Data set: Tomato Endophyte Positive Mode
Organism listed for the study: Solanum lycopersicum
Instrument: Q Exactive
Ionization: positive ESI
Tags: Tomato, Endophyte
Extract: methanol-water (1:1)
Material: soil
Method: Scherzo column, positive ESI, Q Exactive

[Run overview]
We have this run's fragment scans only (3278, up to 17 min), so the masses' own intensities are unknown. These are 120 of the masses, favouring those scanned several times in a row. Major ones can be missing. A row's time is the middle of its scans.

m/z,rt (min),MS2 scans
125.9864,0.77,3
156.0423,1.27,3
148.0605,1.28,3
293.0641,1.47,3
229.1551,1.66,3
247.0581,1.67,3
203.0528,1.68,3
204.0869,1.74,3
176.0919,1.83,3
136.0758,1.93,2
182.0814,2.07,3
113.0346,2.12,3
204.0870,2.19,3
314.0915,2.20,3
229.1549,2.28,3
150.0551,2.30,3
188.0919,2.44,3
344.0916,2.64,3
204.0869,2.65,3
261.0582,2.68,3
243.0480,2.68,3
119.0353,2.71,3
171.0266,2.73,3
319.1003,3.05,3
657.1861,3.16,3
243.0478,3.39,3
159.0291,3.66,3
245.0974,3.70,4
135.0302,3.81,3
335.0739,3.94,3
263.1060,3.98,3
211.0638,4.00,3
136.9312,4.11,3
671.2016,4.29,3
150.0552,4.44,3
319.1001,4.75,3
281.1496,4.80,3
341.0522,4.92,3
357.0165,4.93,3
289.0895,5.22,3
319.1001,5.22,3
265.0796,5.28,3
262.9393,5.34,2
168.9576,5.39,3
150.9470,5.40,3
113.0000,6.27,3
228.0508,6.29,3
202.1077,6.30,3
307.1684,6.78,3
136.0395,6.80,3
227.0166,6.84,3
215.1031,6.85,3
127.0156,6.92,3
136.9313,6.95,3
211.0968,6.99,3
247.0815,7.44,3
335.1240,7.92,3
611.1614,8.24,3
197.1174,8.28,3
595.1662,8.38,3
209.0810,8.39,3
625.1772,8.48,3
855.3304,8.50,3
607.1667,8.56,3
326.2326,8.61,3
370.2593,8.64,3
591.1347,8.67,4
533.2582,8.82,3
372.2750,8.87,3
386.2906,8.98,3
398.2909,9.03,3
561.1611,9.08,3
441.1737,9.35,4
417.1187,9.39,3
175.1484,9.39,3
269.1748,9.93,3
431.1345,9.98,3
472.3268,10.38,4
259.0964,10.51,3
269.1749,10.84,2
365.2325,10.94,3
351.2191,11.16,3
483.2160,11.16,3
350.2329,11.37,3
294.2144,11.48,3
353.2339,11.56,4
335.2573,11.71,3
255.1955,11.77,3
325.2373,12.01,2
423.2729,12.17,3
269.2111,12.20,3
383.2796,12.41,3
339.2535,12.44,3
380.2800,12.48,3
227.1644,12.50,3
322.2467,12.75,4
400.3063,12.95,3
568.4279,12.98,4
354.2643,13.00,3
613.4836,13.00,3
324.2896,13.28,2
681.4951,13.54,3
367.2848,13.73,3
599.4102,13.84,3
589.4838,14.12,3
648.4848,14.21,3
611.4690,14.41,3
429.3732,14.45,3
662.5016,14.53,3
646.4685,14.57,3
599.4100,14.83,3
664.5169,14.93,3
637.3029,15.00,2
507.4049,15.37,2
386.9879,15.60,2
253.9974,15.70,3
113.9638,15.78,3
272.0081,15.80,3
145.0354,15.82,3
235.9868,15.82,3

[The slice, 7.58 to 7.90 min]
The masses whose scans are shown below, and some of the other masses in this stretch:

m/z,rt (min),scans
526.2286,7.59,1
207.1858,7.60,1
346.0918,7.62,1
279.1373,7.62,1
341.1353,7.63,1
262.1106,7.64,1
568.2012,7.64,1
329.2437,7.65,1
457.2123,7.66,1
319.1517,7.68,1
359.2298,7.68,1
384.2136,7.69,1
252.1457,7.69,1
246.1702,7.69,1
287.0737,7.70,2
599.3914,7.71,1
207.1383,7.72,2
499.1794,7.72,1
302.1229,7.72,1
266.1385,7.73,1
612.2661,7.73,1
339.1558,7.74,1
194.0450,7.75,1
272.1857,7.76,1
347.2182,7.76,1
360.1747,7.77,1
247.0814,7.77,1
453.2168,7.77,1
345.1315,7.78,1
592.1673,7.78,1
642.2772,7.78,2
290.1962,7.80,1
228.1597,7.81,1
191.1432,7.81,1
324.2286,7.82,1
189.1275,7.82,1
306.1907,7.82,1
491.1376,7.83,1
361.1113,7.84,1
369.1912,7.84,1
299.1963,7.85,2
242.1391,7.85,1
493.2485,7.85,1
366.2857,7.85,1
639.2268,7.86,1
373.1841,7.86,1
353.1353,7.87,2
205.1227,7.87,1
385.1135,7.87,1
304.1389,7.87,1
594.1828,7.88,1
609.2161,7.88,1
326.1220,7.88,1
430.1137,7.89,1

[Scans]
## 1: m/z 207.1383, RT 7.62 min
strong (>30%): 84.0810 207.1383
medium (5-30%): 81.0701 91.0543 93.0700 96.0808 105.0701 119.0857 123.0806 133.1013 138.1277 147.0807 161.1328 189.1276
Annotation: By mass alone: 161.1328 C12H17+, 119.0857 C9H11+, 105.0701 C8H9+, 84.0810 C5H10N+, 81.0701 C6H9+. Often a marker: 84.0810 (lysine or pipecolate immonium); isomers are possible.

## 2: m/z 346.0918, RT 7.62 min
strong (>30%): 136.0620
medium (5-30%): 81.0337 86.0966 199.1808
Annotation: [M+H]+ of C11H16N5O6P; a weak lead is COP(=O)(O)OCC1OC(n2cnc3c(N)ncnc32)CC1O or something close to it. Estimated probability 0.51.
Structure candidates for C11H16N5O6P [M+H]+, most likely first: 13% COP(=O)(O)OCC1OC(n2cnc3c(N)ncnc32)CC1O | 13% COC1CC(n2cnc3c(N)ncnc32)OC1COP(=O)(O)O | 74% not listed

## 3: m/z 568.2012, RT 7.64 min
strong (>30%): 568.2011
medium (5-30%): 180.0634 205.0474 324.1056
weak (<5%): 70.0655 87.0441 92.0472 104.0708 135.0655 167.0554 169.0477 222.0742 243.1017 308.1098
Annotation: By mass alone: 135.0655 C5H11O4+, 104.0708 C4H10NO2+, 87.0441 C4H7O2+, 70.0655 C4H8N+.

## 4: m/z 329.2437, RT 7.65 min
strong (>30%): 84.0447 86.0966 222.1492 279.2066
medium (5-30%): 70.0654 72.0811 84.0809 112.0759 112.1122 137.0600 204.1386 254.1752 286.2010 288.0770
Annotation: Ranked ion formulas (unconfirmed): C17H33N2O4+ 0.41. By mass alone: 86.0966 C5H12N+, 84.0809 C5H10N+, 84.0447 C4H6NO+, 72.0811 C4H10N+, 70.0654 C4H8N+. Often a marker: 86.0966 (leucine or isoleucine immonium), 84.0809 (lysine or pipecolate immonium), 84.0447 (glutamate or glutamine fragment); isomers are possible.

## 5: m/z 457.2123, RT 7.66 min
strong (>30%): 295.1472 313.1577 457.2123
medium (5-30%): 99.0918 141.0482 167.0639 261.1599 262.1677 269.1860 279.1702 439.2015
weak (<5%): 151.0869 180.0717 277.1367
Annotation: Ranked ion formulas (unconfirmed): C20H33N4O6S+ 0.57. Top candidate: [M+H]+ of C20H32N4O6S. Precursor loses H2O to 439.2015. By mass alone: 151.0869 C8H11N2O+, 99.0918 C5H11N2+.

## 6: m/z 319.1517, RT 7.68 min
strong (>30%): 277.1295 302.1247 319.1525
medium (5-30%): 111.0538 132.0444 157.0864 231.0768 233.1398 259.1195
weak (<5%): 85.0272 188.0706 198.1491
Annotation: Ranked ion formulas (unconfirmed): C14H27N2O2S2+ 0.18. Precursor loses NH3 to 302.1247. By mass alone: 157.0864 C8H13O3+.

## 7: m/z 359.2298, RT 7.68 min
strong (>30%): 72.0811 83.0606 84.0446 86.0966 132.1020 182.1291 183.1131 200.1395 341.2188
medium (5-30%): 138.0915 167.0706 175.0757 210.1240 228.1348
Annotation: [M+H]+ of C16H30N4O5; a weak lead is Gln-Val-Leu, CC(C)CC(NC(=O)C(NC(=O)C(N)CCC(N)=O)C(C)C)C(=O)O or something close to it. Estimated probability 0.51.
Structure candidates for C16H30N4O5 [M+H]+, most likely first: 33% Gln-Val-Leu, CC(C)CC(NC(=O)C(NC(=O)C(N)CCC(N)=O)C(C)C)C(=O)O | 12% Gln-Val-Ile, CCC(C)C(NC(=O)C(NC(=O)C(N)CCC(N)=O)C(C)C)C(=O)O | 55% not listed

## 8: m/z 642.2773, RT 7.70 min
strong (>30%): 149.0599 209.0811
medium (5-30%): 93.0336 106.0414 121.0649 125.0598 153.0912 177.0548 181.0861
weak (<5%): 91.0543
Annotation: Likely formula C30H40O14 ([M+NH4]+, ion C30H44NO14+). Estimated probability 0.88.

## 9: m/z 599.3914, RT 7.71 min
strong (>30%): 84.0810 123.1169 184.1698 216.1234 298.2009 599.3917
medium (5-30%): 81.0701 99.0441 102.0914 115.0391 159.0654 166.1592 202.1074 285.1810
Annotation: Ion formula probably C31H55N2O9+. Estimated probability 0.67.

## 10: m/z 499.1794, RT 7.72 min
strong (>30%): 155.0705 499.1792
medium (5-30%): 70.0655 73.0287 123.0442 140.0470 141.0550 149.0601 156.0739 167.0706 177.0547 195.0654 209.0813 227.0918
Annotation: By mass alone: 155.0705 C8H11O3+, 141.0550 C7H9O3+, 123.0442 C7H7O2+, 73.0287 C3H5O2+, 70.0655 C4H8N+. Often a marker: 70.0655 (proline immonium); isomers are possible.

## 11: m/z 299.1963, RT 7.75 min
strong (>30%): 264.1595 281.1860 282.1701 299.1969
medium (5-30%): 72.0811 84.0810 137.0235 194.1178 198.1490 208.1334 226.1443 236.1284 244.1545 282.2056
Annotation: Ion formula C15H27N2O4+; adduct and structure open. Estimated probability 0.94.

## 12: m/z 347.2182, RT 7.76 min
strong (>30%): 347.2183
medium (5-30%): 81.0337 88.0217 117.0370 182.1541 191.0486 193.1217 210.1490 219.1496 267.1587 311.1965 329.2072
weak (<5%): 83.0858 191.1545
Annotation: Ion formula C16H31N2O6+; adduct and structure open. Another ion of the same compound would help confirm this. Estimated probability 0.91.

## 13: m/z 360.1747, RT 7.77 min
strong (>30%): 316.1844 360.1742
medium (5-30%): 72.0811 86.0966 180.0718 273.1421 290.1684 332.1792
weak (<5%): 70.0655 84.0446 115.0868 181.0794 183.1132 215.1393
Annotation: Ranked ion formulas (unconfirmed): C19H26N3O2S+ 0.46. Precursor loses CO to 332.1792, CO2 to 316.1844. By mass alone: 86.0966 C5H12N+, 72.0811 C4H10N+.

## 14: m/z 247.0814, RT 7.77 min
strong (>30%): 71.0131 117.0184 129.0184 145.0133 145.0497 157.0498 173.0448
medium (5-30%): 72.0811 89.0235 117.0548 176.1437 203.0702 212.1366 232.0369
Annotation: By mass alone: 157.0498 C7H9O4+, 117.0548 C5H9O3+, 89.0235 C3H5O3+, 72.0811 C4H10N+, 71.0131 C3H3O2+.

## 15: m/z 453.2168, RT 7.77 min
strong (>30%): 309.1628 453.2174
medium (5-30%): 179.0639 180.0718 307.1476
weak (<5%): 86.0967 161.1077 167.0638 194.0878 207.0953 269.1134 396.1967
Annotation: Ranked ion formulas (unconfirmed): C21H33N4O5S+ 0.14. By mass alone: 161.1077 C10H13N2+, 86.0967 C5H12N+.

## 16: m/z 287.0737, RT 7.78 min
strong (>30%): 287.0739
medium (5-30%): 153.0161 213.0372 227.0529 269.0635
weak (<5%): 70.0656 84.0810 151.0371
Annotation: Likely formula C10H16O8 ([M+Na]+, ion C10H16NaO8+). Estimated probability 0.99.

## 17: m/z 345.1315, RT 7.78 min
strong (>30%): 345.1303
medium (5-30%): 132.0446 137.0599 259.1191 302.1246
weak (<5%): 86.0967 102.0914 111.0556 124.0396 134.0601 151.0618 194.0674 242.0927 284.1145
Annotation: Ion formula probably C15H17N6O4+. Estimated probability 0.51.

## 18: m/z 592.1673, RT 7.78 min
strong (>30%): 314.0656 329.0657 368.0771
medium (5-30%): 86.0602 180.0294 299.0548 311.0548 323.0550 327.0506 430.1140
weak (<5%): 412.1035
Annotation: Ion formula probably C27H30NO14+. Estimated probability 0.50.

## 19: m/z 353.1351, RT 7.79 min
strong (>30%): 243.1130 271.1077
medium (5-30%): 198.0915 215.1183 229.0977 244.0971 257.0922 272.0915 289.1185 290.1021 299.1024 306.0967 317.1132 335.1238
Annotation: Likely formula C16H20N2O7 ([M+H]+, ion C16H21N2O7+). Estimated probability 0.78.

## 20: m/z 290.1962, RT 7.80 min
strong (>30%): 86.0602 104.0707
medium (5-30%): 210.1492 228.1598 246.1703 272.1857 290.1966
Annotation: Ion formula C14H28NO5+; adduct and structure open. Estimated probability 0.99.

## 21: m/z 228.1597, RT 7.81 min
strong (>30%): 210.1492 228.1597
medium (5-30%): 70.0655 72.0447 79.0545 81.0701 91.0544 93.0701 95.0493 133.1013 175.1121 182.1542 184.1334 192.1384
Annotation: Ion formula C12H22NO3+; adduct and structure open. Estimated probability 0.98.

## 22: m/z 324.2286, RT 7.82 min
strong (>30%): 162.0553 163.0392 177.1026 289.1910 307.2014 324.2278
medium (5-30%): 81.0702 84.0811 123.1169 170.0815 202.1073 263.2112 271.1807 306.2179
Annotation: Ion formula probably C17H30N3O3+. Estimated probability 0.90.

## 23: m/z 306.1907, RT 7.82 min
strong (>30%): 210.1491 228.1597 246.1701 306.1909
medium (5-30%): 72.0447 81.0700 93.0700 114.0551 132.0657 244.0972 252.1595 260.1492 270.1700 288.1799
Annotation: Likely formula C14H27NO6 ([M+H]+, ion C14H28NO6+). Estimated probability 0.96.

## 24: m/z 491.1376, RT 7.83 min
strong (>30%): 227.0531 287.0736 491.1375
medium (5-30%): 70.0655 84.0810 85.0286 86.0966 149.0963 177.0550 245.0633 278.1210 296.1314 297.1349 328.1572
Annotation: By mass alone: 149.0963 C10H13O+, 86.0966 C5H12N+, 85.0286 C4H5O2+, 84.0810 C5H10N+, 70.0655 C4H8N+.

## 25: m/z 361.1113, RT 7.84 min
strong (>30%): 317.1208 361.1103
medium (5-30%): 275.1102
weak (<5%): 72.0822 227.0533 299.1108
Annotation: Likely formula C13H22O10 ([M+Na]+, ion C13H22NaO10+). Estimated probability 0.94.

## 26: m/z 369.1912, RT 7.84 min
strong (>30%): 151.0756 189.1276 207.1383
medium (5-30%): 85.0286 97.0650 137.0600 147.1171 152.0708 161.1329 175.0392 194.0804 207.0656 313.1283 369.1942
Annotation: Ion formula C19H29O7+; adduct and structure open. Estimated probability 0.99.

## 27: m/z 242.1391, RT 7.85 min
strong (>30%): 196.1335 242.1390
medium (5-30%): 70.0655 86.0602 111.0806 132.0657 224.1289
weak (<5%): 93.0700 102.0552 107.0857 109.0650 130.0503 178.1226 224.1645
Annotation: Likely formula C12H19NO4 ([M+H]+, ion C12H20NO4+). Estimated probability 0.85. Class: Carboxylic acids and derivatives.

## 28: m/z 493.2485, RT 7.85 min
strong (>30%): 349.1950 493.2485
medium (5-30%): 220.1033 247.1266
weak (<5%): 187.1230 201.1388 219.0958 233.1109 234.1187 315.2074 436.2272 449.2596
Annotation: Ranked ion formulas (unconfirmed): C24H37N4O5S+ 0.27.

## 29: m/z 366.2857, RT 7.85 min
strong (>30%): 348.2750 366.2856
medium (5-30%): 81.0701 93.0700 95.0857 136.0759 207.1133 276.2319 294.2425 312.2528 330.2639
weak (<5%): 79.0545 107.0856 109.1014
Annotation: Likely formula C18H39NO6 ([M+H]+, ion C18H40NO6+). Estimated probability 0.76.

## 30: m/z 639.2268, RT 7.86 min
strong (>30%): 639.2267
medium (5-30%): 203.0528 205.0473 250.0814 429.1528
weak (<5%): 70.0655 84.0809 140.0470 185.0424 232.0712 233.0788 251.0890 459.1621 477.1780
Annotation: Precursor loses C6H12O6 to 459.1621. By mass alone: 84.0809 C5H10N+, 70.0655 C4H8N+.

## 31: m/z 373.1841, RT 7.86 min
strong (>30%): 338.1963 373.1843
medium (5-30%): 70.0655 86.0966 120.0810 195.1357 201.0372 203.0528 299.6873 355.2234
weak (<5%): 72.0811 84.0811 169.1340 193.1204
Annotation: Precursor loses C6H12O6 to 193.1204. By mass alone: 169.1340 C9H17N2O+, 120.0810 C8H10N+, 86.0966 C5H12N+, 84.0811 C5H10N+, 70.0655 C4H8N+. Often a marker: 120.0810 (phenylalanine immonium), 86.0966 (leucine or isoleucine immonium), 70.0655 (proline immonium); isomers are possible.

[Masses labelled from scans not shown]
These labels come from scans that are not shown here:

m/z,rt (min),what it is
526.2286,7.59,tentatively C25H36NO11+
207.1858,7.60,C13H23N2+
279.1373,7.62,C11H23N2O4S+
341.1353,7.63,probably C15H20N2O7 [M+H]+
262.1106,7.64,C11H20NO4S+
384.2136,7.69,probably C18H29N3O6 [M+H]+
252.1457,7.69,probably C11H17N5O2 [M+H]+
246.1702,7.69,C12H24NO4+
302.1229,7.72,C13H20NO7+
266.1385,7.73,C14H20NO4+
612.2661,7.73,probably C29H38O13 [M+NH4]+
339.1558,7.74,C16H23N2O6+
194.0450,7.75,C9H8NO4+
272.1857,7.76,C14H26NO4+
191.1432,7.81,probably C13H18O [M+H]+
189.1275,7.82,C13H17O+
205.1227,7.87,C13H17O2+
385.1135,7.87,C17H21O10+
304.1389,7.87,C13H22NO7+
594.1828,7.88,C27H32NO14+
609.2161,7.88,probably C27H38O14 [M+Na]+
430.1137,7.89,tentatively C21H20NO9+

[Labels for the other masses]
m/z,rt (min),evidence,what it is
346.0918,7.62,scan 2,"tentatively COP(=O)(O)OCC1OC(n2cnc3c(N)ncnc32)CC1O or an isomer, C11H16N5O6P [M+H]+"
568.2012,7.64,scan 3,no label
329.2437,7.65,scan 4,no label
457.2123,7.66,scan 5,no label
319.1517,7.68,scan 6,no label
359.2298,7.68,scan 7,"tentatively Gln-Val-Leu or an isomer, C16H30N4O5 [M+H]+"
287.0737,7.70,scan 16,probably C10H16O8 [M+Na]+
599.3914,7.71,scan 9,tentatively C31H55N2O9+
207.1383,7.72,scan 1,no label
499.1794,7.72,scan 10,no label
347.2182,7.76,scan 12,probably C16H31N2O6+
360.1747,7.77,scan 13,no label
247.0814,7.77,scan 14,no label
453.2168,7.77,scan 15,no label
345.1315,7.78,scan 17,tentatively C15H17N6O4+
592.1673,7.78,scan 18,tentatively C27H30NO14+
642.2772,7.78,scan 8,probably C30H40O14 [M+NH4]+
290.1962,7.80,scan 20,C14H28NO5+
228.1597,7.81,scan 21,C12H22NO3+
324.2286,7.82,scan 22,tentatively C17H30N3O3+
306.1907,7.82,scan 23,probably C14H27NO6 [M+H]+
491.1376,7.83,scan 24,no label
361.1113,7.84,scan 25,probably C13H22O10 [M+Na]+
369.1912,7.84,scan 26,C19H29O7+
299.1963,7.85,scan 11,C15H27N2O4+
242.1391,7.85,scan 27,probably C12H19NO4 [M+H]+
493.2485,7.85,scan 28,no label
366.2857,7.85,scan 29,probably C18H39NO6 [M+H]+
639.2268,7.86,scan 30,no label
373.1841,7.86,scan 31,no label
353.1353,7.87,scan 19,probably C16H20N2O7 [M+H]+
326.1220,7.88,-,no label